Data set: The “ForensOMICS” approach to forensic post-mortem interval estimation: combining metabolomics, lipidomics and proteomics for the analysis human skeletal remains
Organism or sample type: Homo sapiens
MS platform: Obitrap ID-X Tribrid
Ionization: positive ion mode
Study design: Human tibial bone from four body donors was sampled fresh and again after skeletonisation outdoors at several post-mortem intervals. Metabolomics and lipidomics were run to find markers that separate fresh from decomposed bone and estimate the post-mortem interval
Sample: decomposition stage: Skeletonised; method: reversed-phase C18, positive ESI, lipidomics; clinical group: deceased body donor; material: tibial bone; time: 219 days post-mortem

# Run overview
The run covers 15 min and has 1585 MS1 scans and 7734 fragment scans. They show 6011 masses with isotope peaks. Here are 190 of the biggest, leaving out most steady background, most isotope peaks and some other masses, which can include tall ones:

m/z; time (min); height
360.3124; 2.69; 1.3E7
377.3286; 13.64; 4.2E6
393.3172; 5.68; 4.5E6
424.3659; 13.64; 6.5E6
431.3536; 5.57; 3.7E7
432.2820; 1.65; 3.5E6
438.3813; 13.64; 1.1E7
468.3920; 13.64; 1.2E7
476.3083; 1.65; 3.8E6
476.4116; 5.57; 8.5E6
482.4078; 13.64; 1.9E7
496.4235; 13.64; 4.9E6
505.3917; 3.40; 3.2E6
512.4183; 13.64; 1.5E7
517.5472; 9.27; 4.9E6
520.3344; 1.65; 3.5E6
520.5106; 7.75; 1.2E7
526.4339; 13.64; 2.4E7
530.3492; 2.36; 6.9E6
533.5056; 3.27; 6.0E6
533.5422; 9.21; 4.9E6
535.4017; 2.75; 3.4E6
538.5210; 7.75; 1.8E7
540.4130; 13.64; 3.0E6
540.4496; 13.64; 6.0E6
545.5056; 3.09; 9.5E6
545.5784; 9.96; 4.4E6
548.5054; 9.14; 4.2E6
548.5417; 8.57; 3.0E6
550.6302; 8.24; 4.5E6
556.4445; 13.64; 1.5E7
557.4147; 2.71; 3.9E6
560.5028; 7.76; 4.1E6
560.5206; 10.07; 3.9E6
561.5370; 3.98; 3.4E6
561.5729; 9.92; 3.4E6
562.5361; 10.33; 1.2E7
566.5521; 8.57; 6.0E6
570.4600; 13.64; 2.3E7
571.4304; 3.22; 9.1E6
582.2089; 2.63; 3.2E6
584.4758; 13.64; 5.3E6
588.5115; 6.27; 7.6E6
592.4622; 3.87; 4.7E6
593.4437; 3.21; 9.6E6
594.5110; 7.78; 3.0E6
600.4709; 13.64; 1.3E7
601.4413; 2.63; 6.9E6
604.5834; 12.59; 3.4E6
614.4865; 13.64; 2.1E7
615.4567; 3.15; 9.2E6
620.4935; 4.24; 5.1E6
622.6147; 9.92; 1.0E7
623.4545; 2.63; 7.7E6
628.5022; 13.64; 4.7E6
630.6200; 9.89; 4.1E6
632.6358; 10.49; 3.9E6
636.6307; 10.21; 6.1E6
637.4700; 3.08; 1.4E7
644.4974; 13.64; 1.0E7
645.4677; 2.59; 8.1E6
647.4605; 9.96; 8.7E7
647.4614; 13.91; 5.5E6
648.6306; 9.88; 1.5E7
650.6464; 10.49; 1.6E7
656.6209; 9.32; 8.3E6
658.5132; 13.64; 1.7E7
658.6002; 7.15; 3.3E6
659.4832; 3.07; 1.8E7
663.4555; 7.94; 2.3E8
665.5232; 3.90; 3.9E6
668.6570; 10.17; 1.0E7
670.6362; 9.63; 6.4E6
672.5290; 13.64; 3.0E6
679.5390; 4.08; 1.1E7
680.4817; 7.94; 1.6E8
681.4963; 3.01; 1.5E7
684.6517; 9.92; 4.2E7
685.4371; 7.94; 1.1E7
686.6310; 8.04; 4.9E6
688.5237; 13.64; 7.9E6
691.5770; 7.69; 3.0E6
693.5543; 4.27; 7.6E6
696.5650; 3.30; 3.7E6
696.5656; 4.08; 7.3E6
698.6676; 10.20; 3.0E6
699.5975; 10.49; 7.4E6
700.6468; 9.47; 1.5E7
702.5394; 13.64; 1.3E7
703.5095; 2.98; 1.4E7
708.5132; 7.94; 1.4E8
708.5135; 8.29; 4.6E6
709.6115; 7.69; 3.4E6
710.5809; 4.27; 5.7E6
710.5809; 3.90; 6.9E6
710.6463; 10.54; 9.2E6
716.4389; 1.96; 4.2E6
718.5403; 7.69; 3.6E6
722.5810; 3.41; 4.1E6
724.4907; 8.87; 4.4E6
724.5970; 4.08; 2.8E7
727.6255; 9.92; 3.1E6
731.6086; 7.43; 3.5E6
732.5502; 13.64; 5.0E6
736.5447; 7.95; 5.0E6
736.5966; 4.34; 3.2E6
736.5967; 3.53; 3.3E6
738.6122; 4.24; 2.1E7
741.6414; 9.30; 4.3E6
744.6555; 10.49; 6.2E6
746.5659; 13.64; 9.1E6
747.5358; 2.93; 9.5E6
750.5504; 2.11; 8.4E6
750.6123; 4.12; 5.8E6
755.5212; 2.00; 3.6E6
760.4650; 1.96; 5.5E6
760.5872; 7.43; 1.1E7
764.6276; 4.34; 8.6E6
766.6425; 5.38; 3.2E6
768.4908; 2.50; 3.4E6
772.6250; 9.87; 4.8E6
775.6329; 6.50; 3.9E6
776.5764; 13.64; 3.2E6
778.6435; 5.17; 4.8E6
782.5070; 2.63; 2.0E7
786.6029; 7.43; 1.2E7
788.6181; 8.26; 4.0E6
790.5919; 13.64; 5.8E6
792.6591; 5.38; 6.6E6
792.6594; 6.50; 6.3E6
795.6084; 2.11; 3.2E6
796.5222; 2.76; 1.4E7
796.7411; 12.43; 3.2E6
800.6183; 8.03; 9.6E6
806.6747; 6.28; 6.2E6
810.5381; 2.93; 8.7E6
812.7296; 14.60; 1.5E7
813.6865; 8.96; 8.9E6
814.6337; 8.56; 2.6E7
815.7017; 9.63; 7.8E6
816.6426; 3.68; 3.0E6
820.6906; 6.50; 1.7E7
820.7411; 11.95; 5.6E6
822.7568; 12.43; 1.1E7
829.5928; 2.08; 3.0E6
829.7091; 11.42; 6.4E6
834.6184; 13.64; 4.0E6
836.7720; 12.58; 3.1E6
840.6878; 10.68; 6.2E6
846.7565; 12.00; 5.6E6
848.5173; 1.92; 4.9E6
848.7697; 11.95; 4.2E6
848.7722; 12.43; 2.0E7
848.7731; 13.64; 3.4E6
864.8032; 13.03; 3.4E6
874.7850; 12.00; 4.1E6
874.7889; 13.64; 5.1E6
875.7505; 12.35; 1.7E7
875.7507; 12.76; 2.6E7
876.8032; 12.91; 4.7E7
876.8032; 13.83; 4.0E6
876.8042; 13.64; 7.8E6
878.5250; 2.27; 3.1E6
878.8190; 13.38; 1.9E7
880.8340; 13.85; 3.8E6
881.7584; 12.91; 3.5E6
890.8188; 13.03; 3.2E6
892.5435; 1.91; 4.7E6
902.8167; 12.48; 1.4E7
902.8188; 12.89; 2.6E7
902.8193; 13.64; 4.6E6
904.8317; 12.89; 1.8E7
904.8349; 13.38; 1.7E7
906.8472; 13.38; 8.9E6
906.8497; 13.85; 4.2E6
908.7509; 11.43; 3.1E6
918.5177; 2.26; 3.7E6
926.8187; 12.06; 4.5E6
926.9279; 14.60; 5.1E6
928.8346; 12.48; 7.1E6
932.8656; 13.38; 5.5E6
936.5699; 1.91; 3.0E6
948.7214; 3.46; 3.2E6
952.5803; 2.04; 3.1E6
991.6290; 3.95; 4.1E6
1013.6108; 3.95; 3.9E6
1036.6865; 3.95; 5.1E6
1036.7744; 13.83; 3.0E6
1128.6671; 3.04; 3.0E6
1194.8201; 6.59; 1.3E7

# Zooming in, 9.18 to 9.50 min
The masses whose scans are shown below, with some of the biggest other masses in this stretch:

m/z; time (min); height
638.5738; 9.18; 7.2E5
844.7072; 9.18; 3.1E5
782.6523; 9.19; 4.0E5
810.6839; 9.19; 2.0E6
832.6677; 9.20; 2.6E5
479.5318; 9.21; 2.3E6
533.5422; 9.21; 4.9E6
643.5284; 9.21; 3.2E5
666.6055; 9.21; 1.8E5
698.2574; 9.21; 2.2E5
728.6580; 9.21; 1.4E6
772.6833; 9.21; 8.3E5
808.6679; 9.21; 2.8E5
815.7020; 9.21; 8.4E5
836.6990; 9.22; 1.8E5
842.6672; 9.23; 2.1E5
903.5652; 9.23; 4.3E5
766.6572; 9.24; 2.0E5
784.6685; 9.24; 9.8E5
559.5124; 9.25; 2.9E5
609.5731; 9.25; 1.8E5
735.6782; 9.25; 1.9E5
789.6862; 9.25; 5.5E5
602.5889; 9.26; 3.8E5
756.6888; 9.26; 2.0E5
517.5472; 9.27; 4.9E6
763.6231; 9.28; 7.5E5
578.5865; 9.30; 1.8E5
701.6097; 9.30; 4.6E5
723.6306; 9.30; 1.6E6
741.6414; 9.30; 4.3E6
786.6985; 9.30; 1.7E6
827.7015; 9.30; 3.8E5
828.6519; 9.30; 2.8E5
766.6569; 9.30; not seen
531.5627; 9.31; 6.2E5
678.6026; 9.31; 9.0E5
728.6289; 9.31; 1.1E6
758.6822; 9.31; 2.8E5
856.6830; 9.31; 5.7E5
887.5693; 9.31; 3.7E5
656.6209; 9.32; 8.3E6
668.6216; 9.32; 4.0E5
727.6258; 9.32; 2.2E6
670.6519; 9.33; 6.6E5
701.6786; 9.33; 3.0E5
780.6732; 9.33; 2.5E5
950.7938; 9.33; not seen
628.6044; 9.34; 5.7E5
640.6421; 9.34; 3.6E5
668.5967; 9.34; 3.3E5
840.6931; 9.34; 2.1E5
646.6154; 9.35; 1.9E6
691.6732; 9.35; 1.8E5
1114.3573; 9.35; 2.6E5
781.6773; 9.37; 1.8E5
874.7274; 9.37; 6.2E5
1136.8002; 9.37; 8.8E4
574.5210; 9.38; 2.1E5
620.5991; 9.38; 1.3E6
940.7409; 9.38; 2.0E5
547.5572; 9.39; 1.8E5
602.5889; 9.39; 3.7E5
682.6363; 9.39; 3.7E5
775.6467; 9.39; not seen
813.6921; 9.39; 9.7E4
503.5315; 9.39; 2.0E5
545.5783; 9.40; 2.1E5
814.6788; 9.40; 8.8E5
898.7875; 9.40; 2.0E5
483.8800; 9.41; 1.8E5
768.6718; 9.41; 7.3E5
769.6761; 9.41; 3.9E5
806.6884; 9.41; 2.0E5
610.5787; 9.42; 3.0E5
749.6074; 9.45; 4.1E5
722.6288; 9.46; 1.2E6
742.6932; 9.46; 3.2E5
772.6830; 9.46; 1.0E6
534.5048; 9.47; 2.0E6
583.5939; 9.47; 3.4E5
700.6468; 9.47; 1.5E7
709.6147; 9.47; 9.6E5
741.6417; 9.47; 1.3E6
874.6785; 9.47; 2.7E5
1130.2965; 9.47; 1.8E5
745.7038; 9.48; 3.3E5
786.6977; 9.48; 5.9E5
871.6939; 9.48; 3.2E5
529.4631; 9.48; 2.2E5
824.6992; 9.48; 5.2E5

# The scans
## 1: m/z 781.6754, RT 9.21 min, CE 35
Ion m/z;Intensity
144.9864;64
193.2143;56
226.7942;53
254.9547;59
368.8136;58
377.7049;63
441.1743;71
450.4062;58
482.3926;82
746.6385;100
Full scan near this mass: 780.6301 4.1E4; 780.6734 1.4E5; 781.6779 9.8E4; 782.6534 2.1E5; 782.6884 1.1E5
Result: Best ion formula, uncertain: C47H90NO7+. What was isolated is the M+1 isotope of that ion.

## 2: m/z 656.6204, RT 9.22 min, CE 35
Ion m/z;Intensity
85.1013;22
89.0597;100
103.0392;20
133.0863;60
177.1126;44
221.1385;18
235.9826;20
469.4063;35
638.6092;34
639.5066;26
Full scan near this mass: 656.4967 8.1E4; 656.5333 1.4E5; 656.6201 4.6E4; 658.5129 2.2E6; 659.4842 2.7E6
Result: Probably Cer 40:0;O4, C40H81NO5, as [M+H]+. The spectrum may be mixed.
Fragment ions:
  638.6092 C40H80NO4+
  103.0392 C4H7O3+
  85.1013 C6H13+

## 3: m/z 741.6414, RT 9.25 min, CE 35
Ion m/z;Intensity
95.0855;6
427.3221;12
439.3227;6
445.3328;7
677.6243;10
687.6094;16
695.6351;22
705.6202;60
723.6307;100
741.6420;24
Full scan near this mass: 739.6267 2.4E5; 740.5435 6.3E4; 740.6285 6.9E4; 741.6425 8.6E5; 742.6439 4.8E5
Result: Best ion formula, uncertain: C48H85O5+.
Fragment ions:
  741.6420 C48H85O5+ (precursor)
  723.6307 C48H83O4+
  705.6202 C48H81O3+
  695.6351 C47H83O3+
  687.6094 C48H79O2+
  677.6243 C47H81O2+
  445.3328 C28H45O4+
  427.3221 C28H43O3+
  95.0855 C7H11+

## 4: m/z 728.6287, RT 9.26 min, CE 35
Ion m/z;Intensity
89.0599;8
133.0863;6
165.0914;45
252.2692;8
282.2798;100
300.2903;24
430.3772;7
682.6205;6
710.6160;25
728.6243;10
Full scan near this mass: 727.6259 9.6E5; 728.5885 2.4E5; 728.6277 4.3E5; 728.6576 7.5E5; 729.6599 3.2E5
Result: Fragments with one fitting formula: 165.0914 C10H13O2+, 89.0599 C4H9O2+. The spectrum may be mixed.

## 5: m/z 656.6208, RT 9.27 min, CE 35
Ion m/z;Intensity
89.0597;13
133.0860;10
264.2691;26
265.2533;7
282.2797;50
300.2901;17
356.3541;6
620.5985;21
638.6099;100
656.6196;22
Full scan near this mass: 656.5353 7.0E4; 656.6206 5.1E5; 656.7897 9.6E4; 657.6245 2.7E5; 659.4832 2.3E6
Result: Tentatively the lipid Cer 40:0;O4 (C40H81NO5, [M+H]+).
Fragment ions:
  656.6196 C40H82NO5+ (precursor)
  638.6099 C40H80NO4+
  620.5985 C40H78NO3+
  300.2901 C18H38NO2+
  282.2797 C18H36NO+
  265.2533 C18H33O+
  264.2691 C18H34N+

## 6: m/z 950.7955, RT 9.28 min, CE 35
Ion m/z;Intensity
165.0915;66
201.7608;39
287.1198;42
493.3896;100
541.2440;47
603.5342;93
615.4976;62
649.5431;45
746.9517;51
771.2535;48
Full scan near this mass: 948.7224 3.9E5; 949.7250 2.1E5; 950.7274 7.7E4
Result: Best ion formula, uncertain: C57H109NO7P+.

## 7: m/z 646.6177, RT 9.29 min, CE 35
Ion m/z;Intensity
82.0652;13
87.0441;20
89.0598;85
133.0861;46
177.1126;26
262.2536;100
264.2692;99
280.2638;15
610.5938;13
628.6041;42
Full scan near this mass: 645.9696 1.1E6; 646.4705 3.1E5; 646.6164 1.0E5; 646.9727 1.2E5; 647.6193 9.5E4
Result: Ion C42H80NO3+, likely [M+H]+ of C42H79NO3; structure open. This scan alone may not settle the call. The spectrum may be mixed.
Fragment ions:
  628.6041 C42H78NO2+
  610.5938 C42H76NO+
  280.2638 C18H34NO+
  264.2692 C18H34N+
  262.2536 C18H32N+
  87.0441 C4H7O2+
  82.0652 C5H8N+

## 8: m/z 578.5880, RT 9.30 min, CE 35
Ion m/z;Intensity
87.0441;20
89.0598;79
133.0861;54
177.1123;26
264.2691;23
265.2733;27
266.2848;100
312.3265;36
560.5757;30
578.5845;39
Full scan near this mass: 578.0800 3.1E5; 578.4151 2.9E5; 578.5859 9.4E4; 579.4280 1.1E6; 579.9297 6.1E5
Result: Ion formula C38H76NO2+; adduct and structure open.
Fragment ions:
  578.5845 C38H76NO2+ (precursor)
  560.5757 C38H74NO+
  312.3265 C20H42NO+
  266.2848 C18H36N+
  264.2691 C18H34N+
  87.0441 C4H7O2+
Chance of each structure for C38H75NO2 [M+H]+:
  N-[(E,2S,3R)-3-hydroxyoctadec-4-en-2-yl]icosanamide, CCCCCCCCCCCCCC=CC(O)C(C)NC(=O)CCCCCCCCCCCCCCCCCCC, p=24%
  other, p=76%

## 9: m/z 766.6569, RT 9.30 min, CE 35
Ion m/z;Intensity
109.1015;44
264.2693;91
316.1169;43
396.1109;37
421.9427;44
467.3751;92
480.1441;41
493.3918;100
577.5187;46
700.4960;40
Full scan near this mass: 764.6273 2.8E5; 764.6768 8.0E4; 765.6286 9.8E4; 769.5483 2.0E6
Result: Best ion formula, uncertain: C46H88NO7+.

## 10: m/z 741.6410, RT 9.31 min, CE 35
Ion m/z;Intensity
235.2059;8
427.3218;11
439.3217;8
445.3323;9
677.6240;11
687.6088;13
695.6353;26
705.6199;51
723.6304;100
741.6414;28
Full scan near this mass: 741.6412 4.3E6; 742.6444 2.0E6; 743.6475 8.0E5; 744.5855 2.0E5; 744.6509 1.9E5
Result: Best ion formula, uncertain: C48H85O5+.
Fragment ions:
  741.6414 C48H85O5+ (precursor)
  723.6304 C48H83O4+
  705.6199 C48H81O3+
  695.6353 C47H83O3+
  687.6088 C48H79O2+
  677.6240 C47H81O2+
  445.3323 C28H45O4+
  427.3218 C28H43O3+
  235.2059 C16H27O+

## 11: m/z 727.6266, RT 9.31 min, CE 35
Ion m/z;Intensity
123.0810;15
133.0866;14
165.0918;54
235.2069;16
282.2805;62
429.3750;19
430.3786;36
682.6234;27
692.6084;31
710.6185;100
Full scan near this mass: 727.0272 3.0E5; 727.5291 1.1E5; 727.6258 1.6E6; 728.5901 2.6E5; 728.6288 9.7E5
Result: Fragments with one fitting formula: 123.0810 C8H11O+.

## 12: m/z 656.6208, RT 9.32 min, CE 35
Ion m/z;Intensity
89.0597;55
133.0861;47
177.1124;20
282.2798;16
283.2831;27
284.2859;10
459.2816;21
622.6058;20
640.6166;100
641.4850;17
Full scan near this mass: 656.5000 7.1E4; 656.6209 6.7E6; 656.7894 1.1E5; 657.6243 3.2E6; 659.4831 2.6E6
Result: Ion formula C40H82NO5+; adduct and structure open. This scan alone may not settle the call. Much of the strong signal is not assigned to this ion.

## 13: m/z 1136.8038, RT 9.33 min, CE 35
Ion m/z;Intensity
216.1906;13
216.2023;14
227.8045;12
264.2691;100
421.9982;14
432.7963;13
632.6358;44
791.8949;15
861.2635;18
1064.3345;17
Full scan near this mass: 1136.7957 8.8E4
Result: Ion C60H114NO18+, likely [M+H]+ of C60H113NO18; structure open. This scan alone may not settle the call.
Fragment ions:
  632.6358 C42H82NO2+
  264.2691 C18H34N+
Chance of each structure for C60H113NO18 [M+H]+:
  CCCCCCCCCCCCCC=CC(O)C(COC1OC(CO)C(OC2OC(CO)C(OC3OC(CO)C(O)C(O)C3O)C(O)C2O)C(O)C1O)NC(=O)CCCCCCCCCCCCCCCCCCCCCCC, p=19%
  CCCCCCCCCCCCCC=CC(O)C(COC1OC(CO)C(O)C(OC2OC(CO)C(O)C(O)C2O)C1OC1OC(CO)C(O)C(O)C1O)NC(=O)CCCCCCCCCCCCCCCCCCCCCCC, p=6%
  iGb3Cer d18:1/24:0, CCCCCCCCCCCCCC=CC(O)C(COC1OC(CO)C(OC2OC(CO)C(O)C(OC3OC(CO)C(O)C(O)C3O)C2O)C(O)C1O)NC(=O)CCCCCCCCCCCCCCCCCCCCCCC, p=4%
  other, p=71%

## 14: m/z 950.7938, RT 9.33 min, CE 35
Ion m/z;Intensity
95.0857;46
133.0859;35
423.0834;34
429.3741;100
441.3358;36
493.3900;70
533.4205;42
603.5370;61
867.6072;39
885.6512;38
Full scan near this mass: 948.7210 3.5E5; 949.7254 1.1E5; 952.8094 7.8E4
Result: Tentatively the lipid PE 52:2 (C57H110NO8P, [M+H-H2O]+). This scan alone may not settle the call.
Fragment ions:
  603.5370 C39H71O4+
  429.3741 C29H49O2+
  95.0857 C7H11+

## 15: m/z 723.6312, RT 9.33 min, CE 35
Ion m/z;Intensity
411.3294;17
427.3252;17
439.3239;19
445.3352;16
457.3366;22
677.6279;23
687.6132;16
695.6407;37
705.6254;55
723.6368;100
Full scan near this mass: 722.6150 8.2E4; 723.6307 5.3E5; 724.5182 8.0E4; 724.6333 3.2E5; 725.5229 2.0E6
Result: Elutes with scan 3, and the two masses fit one molecule, C48H84O5, as [M+H]+ there and [M+H-H2O]+ here. Going by this scan only: Unassigned.

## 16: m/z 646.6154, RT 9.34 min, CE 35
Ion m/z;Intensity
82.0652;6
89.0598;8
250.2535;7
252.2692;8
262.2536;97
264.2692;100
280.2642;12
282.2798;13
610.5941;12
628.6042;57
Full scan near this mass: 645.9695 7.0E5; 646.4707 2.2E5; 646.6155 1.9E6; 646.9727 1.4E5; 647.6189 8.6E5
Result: ceramide; Cer 42:3;O2; C42H79NO3; [M+H]+.
Fragment ions:
  628.6042 C42H78NO2+
  610.5941 C42H76NO+
  282.2798 C18H36NO+
  280.2642 C18H34NO+
  264.2692 C18H34N+
  262.2536 C18H32N+
  252.2692 C17H34N+
  250.2535 C17H32N+
  82.0652 C5H8N+

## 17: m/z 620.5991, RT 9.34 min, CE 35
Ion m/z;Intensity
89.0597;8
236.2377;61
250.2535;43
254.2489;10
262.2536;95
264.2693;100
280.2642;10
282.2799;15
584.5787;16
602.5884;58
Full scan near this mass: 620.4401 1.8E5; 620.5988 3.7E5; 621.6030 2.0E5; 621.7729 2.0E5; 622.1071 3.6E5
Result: ceramide; Cer 40:2;O2; C40H77NO3; [M+H]+. Only the total of carbons and double bonds is known.
Fragment ions:
  602.5884 C40H76NO2+
  584.5787 C40H74NO+
  282.2799 C18H36NO+
  280.2642 C18H34NO+
  264.2693 C18H34N+
  262.2536 C18H32N+
  254.2489 C16H32NO+
  250.2535 C17H32N+
  236.2377 C16H30N+

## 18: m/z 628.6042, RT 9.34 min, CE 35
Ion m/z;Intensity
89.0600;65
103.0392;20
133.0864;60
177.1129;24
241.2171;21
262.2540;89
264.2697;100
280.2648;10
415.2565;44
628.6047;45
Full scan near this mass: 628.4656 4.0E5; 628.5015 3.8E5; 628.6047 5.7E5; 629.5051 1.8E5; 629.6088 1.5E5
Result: Comes out with scan 16, and the two masses fit one molecule, C42H79NO3, as [M+H]+ there and [M+H-H2O]+ here. The ion is then C42H78NO2+.
Fragment ions:
  628.6047 C42H78NO2+ (precursor)
  264.2697 C18H34N+
  262.2540 C18H32N+
  241.2171 C15H29O2+

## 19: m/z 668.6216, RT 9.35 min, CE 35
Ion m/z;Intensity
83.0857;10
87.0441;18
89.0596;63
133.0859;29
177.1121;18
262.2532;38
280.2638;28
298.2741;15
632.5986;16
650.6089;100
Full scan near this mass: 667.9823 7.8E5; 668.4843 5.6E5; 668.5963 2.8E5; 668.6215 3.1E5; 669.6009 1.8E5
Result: Ion C41H82NO5+, likely [M+H]+ of C41H81NO5; structure open. Class: Sphingolipids.
Fragment ions:
  650.6089 C41H80NO4+
  632.5986 C41H78NO3+
  298.2741 C18H36NO2+
  280.2638 C18H34NO+
  262.2532 C18H32N+
  87.0441 C4H7O2+
  83.0857 C6H11+

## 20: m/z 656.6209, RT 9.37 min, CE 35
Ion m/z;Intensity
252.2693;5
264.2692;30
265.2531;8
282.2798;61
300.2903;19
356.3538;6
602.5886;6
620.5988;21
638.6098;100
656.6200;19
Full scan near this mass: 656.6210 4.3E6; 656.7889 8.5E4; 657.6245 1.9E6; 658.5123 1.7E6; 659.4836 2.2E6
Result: Tentatively the lipid Cer 40:0;O4 (C40H81NO5, [M+H]+).
Fragment ions:
  656.6200 C40H82NO5+ (precursor)
  638.6098 C40H80NO4+
  620.5988 C40H78NO3+
  602.5886 C40H76NO2+
  356.3538 C22H46NO2+
  300.2903 C18H38NO2+
  282.2798 C18H36NO+
  265.2531 C18H33O+
  264.2692 C18H34N+
  252.2693 C17H34N+

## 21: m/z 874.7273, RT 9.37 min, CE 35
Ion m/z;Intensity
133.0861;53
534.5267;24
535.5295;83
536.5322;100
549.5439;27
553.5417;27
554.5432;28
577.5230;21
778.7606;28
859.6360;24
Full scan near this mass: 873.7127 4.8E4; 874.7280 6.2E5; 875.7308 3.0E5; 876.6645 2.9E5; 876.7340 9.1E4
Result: Best ion formula, uncertain: C50H101NO8P+. This scan alone may not settle the call.

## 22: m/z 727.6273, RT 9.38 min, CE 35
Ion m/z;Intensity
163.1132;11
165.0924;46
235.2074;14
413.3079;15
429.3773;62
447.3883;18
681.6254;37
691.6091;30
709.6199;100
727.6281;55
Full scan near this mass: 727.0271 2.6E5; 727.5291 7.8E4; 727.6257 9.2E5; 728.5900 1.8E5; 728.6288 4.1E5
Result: No annotation.

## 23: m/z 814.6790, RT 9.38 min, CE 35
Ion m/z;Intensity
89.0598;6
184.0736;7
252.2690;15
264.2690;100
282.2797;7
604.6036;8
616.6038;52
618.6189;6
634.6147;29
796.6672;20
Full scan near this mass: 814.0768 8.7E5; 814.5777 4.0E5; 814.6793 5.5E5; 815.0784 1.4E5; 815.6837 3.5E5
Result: Ion C47H92NO9+, likely [M+H]+ of C47H91NO9; structure open. Class: Sphingolipids.
Fragment ions:
  796.6672 C47H90NO8+
  634.6147 C41H80NO3+
  618.6189 C41H80NO2+
  616.6038 C41H78NO2+
  604.6036 C40H78NO2+
  282.2797 C18H36NO+
  264.2690 C18H34N+
  252.2690 C17H34N+

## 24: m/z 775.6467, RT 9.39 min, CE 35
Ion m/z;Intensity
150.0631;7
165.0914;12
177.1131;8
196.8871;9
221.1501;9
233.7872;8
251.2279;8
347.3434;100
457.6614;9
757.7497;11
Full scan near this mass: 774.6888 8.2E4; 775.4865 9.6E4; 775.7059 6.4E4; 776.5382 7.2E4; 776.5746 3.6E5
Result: Best ion formula, uncertain: C48H87O7+. This ion alone may not settle the call. Much of the strong signal is not assigned to this ion.

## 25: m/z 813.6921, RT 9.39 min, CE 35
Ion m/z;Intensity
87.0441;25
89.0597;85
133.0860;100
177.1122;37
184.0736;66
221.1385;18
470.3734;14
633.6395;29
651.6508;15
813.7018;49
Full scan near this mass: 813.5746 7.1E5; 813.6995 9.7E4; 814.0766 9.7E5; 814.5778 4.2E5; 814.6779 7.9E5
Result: Fragments with one fitting formula: 89.0597 C4H9O2+, 87.0441 C4H7O2+. The spectrum may be mixed.

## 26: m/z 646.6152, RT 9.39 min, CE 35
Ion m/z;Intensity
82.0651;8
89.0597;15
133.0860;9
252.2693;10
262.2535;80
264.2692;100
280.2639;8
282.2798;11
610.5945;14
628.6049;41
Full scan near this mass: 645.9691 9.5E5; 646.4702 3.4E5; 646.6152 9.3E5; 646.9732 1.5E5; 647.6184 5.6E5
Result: [M+H]+ of Cer 42:3;O2, C42H79NO3.
Fragment ions:
  628.6049 C42H78NO2+
  610.5945 C42H76NO+
  282.2798 C18H36NO+
  280.2639 C18H34NO+
  264.2692 C18H34N+
  262.2535 C18H32N+
  252.2693 C17H34N+
  82.0651 C5H8N+

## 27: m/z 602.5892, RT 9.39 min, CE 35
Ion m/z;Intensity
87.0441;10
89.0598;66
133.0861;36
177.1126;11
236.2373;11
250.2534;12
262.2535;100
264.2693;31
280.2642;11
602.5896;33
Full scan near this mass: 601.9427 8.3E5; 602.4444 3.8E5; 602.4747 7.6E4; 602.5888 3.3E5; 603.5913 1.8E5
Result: Elutes with scan 17, and the two masses fit one molecule, C40H77NO3, as [M+H]+ there and [M+H-H2O]+ here. Tentatively the lipid Cer 40:2;O2 (C40H77NO3, [M+H-H2O]+). The spectrum may be mixed.
Fragment ions:
  602.5896 C40H76NO2+ (precursor)
  280.2642 C18H34NO+
  264.2693 C18H34N+
  262.2535 C18H32N+
  250.2534 C17H32N+
  236.2373 C16H30N+
  87.0441 C4H7O2+

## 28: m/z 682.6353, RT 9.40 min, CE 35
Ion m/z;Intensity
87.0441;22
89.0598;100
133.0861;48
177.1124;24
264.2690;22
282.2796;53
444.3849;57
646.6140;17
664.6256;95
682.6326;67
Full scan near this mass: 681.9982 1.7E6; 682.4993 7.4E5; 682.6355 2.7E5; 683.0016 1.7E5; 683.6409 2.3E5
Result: Probably Cer 42:1;O4, C42H83NO5, as [M+H]+. The spectrum may be mixed.
Fragment ions:
  682.6326 C42H84NO5+ (precursor)
  664.6256 C42H82NO4+
  646.6140 C42H80NO3+
  282.2796 C18H36NO+
  264.2690 C18H34N+
  87.0441 C4H7O2+

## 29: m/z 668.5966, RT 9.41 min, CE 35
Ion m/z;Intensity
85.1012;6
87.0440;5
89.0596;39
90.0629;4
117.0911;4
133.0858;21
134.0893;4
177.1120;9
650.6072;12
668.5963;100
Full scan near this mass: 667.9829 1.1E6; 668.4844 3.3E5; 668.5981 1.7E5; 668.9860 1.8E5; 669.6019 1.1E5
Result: Appears at about the same time as scan 16, and the two masses fit one molecule, C42H79NO3, as [M+H]+ there and [M+Na]+ here. [M+Na]+ of Cer 42:3;O2, C42H79NO3. This ion alone may not settle the call.
Fragment ions:
  668.5963 C42H79NNaO3+ (precursor)
  117.0911 C6H13O2+
  87.0440 C4H7O2+
  85.1012 C6H13+

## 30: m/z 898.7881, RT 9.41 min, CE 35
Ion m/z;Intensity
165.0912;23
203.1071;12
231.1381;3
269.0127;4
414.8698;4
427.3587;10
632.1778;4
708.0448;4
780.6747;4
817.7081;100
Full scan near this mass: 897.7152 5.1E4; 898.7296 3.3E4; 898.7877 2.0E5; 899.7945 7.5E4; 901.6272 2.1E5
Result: Ion C57H104NO6+, likely [M+NH4]+ of C57H100O6; structure open.
Fragment ions:
  817.7081 C55H93O4+
  427.3587 C29H47O2+
  203.1071 C13H15O2+
  165.0912 C10H13O2+

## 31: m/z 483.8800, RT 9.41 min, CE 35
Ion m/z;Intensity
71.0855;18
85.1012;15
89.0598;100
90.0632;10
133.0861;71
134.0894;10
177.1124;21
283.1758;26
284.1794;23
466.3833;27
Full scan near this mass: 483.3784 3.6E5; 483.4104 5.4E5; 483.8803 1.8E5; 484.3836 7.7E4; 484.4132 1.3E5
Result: Fragments with one fitting formula: 89.0598 C4H9O2+, 85.1012 C6H13+, 71.0855 C5H11+. The spectrum may be mixed.

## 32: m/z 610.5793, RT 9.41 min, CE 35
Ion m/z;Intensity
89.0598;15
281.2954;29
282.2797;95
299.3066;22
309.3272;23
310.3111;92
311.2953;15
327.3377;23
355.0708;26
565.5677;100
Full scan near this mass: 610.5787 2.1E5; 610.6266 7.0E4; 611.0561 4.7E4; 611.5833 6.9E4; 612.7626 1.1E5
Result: Ion formula C38H76NO4+; adduct and structure open.

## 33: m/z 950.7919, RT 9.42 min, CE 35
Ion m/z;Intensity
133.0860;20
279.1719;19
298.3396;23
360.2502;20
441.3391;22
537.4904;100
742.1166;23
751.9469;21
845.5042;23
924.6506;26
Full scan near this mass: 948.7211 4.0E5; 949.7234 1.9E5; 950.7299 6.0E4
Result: Best ion formula, uncertain: C57H109NO7P+. This scan alone may not settle the call.

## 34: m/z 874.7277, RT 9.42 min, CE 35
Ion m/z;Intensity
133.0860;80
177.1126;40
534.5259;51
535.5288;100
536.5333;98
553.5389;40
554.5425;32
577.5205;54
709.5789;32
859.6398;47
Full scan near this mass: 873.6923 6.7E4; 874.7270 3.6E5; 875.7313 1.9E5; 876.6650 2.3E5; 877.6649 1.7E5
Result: Best ion formula, uncertain: C50H101NO8P+. This scan alone may not settle the call.
Fragment ions:
  577.5205 C37H69O4+
  534.5259 C35H68NO2+

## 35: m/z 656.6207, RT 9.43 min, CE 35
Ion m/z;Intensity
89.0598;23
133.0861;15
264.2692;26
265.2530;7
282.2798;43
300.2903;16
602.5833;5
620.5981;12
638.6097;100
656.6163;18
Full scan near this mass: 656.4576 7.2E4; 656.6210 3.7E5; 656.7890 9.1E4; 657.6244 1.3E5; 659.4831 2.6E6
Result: Tentatively the lipid Cer 40:0;O4 (C40H81NO5, [M+H]+).
Fragment ions:
  656.6163 C40H82NO5+ (precursor)
  638.6097 C40H80NO4+
  620.5981 C40H78NO3+
  300.2903 C18H38NO2+
  282.2798 C18H36NO+
  265.2530 C18H33O+
  264.2692 C18H34N+

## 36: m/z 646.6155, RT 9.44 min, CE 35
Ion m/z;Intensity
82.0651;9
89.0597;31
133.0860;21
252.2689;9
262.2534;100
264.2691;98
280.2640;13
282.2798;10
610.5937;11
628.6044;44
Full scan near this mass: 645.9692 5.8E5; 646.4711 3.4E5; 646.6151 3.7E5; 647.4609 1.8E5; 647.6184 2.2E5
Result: Appears at about the same time as scan 28, and together they fit one molecule, C42H83NO5, as [M+H]+ there and [M+H-2H2O]+ here. From this scan alone: [M+H]+ of Cer 42:3;O2, C42H79NO3.
Fragment ions:
  628.6044 C42H78NO2+
  610.5937 C42H76NO+
  282.2798 C18H36NO+
  280.2640 C18H34NO+
  264.2691 C18H34N+
  262.2534 C18H32N+
  252.2689 C17H34N+
  82.0651 C5H8N+

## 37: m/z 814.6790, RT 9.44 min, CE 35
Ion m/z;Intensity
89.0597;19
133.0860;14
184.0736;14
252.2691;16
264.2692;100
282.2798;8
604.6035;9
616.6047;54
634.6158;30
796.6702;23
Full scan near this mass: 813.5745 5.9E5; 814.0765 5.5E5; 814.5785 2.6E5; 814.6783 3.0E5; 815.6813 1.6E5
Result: Ion C47H92NO9+, likely [M+H]+ of C47H91NO9; structure open. Class: Sphingolipids.
Fragment ions:
  634.6158 C41H80NO3+
  616.6047 C41H78NO2+
  604.6035 C40H78NO2+
  282.2798 C18H36NO+
  264.2692 C18H34N+
  252.2691 C17H34N+

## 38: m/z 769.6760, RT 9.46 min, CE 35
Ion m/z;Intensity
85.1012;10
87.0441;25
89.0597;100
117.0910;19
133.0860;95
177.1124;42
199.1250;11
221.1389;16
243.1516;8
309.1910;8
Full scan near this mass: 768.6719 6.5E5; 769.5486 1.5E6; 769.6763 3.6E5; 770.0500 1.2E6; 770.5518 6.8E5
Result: Fragments with one fitting formula: 117.0910 C6H13O2+, 89.0597 C4H9O2+, 87.0441 C4H7O2+, 85.1012 C6H13+. The spectrum may be mixed.

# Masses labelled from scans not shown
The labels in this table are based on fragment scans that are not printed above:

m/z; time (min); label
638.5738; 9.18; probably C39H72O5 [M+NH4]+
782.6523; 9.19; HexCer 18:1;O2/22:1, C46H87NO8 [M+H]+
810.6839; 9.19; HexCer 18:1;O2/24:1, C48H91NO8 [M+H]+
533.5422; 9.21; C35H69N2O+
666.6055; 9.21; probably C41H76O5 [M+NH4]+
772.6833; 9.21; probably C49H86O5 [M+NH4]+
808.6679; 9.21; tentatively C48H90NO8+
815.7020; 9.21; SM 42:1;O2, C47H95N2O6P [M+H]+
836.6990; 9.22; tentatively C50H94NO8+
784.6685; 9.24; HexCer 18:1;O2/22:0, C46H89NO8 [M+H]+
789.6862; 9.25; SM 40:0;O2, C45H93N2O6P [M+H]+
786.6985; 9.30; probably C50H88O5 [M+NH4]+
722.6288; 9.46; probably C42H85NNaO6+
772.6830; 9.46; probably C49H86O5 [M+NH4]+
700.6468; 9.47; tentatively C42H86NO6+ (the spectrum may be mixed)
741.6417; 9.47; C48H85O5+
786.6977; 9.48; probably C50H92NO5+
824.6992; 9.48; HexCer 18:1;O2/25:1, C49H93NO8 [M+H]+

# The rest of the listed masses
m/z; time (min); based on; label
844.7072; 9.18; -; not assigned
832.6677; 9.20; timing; probably [M+Na]+ of the molecule that gives 810.6839 (HexCer 18:1;O2/24:1)
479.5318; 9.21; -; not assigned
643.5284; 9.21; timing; probably [M+Na]+ of the molecule that gives 638.5738 (C39H72O5)
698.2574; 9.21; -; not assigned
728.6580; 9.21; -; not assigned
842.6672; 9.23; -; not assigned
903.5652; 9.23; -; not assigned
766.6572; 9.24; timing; probably [M+H-H2O]+ of the molecule that gives 784.6685 (HexCer 18:1;O2/22:0)
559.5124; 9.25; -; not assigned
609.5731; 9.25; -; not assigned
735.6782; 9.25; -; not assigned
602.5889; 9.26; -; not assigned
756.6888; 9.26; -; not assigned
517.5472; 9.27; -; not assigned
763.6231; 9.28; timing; probably [M+Na]+ of the molecule that gives 741.6414 (tentatively C48H84O5)
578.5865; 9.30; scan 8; C38H76NO2+
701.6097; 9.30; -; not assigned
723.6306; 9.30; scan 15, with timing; probably [M+H-H2O]+ of the molecule that gives 741.6414 (tentatively C48H84O5)
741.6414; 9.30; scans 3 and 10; tentatively C48H85O5+, which with 763.6231 and 723.6306 fits [M+H]+ of C48H84O5
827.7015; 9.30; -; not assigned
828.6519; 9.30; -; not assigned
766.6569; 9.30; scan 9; tentatively C46H88NO7+ (not in the survey scan, so doubtful)
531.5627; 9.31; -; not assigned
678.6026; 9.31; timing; probably [M+Na]+ of the molecule that gives 656.6209 (likely Cer 40:0;O4)
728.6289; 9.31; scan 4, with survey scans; probably an isotope peak of 727.6258
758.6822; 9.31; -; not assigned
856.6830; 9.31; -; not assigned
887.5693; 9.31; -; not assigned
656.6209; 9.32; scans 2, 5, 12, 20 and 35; likely Cer 40:0;O4, C40H81NO5 [M+H]+ (the spectrum may be mixed)
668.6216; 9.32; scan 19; probably C41H81NO5 [M+H]+
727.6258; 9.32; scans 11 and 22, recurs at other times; not assigned (perhaps background, or a peak's tail)
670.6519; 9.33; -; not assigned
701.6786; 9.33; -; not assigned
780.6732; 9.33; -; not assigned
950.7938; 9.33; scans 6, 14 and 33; tentatively PE 52:2, C57H110NO8P [M+H-H2O]+ (not in the survey scan, so doubtful)
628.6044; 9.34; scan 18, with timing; probably [M+H-H2O]+ of the molecule that gives 646.6154 (Cer 42:3;O2)
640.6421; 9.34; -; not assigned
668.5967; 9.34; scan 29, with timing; probably [M+Na]+ of the molecule that gives 646.6154 (Cer 42:3;O2)
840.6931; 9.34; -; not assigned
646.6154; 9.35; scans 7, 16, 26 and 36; Cer 42:3;O2, C42H79NO3 [M+H]+
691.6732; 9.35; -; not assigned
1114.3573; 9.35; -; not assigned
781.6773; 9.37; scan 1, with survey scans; probably an isotope peak of 780.6732
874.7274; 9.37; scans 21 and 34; tentatively C50H101NO8P+
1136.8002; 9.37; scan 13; probably C60H113NO18 [M+H]+
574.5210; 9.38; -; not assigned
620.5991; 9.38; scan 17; Cer 40:2;O2, C40H77NO3 [M+H]+
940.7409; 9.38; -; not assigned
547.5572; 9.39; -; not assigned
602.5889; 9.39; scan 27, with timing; probably [M+H-H2O]+ of the molecule that gives 620.5991 (Cer 40:2;O2)
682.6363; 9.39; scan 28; likely Cer 42:1;O4, C42H83NO5 [M+H]+ (the spectrum may be mixed)
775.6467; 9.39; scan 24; tentatively C48H87O7+ (the spectrum may be mixed) (not in the survey scan, so doubtful)
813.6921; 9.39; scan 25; not assigned
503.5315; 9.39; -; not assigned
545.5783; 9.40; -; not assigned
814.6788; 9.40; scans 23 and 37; probably C47H91NO9 [M+H]+
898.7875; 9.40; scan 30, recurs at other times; probably C57H100O6 [M+NH4]+ (perhaps background, or a peak's tail)
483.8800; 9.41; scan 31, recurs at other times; not assigned (perhaps background, or a peak's tail)
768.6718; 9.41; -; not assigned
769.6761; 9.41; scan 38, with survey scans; probably an isotope peak of 768.6718
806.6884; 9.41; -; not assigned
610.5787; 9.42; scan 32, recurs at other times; probably C38H76NO4+ (perhaps background, or a peak's tail)
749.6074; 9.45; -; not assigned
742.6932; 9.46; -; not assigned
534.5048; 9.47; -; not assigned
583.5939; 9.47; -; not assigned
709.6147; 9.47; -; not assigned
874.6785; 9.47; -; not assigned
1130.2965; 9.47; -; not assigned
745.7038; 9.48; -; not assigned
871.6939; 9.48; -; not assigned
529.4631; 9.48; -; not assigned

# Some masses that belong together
- At 9.18 min, 2 masses probably come from one molecule, C39H72O5: 638.5738 [M+NH4]+ and 643.5284 [M+Na]+.
- At 9.19 min, 2 masses probably come from one molecule, HexCer 18:1;O2/24:1 (C48H91NO8): 810.6839 [M+H]+ and 832.6677 [M+Na]+.
- At 9.24 min, 2 masses probably come from one molecule, HexCer 18:1;O2/22:0 (C46H89NO8): 784.6685 [M+H]+ and 766.6572 [M+H-H2O]+.
- At 9.30 min, 3 masses probably come from one molecule, C48H84O5: 741.6414 [M+H]+, 763.6231 [M+Na]+ and 723.6306 [M+H-H2O]+.
- At 9.32 min, 2 masses probably come from one molecule, likely Cer 40:0;O4 (C40H81NO5): 656.6209 [M+H]+ and 678.6026 [M+Na]+.
- At 9.35 min, 3 masses probably come from one molecule, Cer 42:3;O2 (C42H79NO3): 646.6154 [M+H]+, 668.5967 [M+Na]+ and 628.6044 [M+H-H2O]+.
- At 9.38 min, 2 masses probably come from one molecule, Cer 40:2;O2 (C40H77NO3): 620.5991 [M+H]+ and 602.5889 [M+H-H2O]+.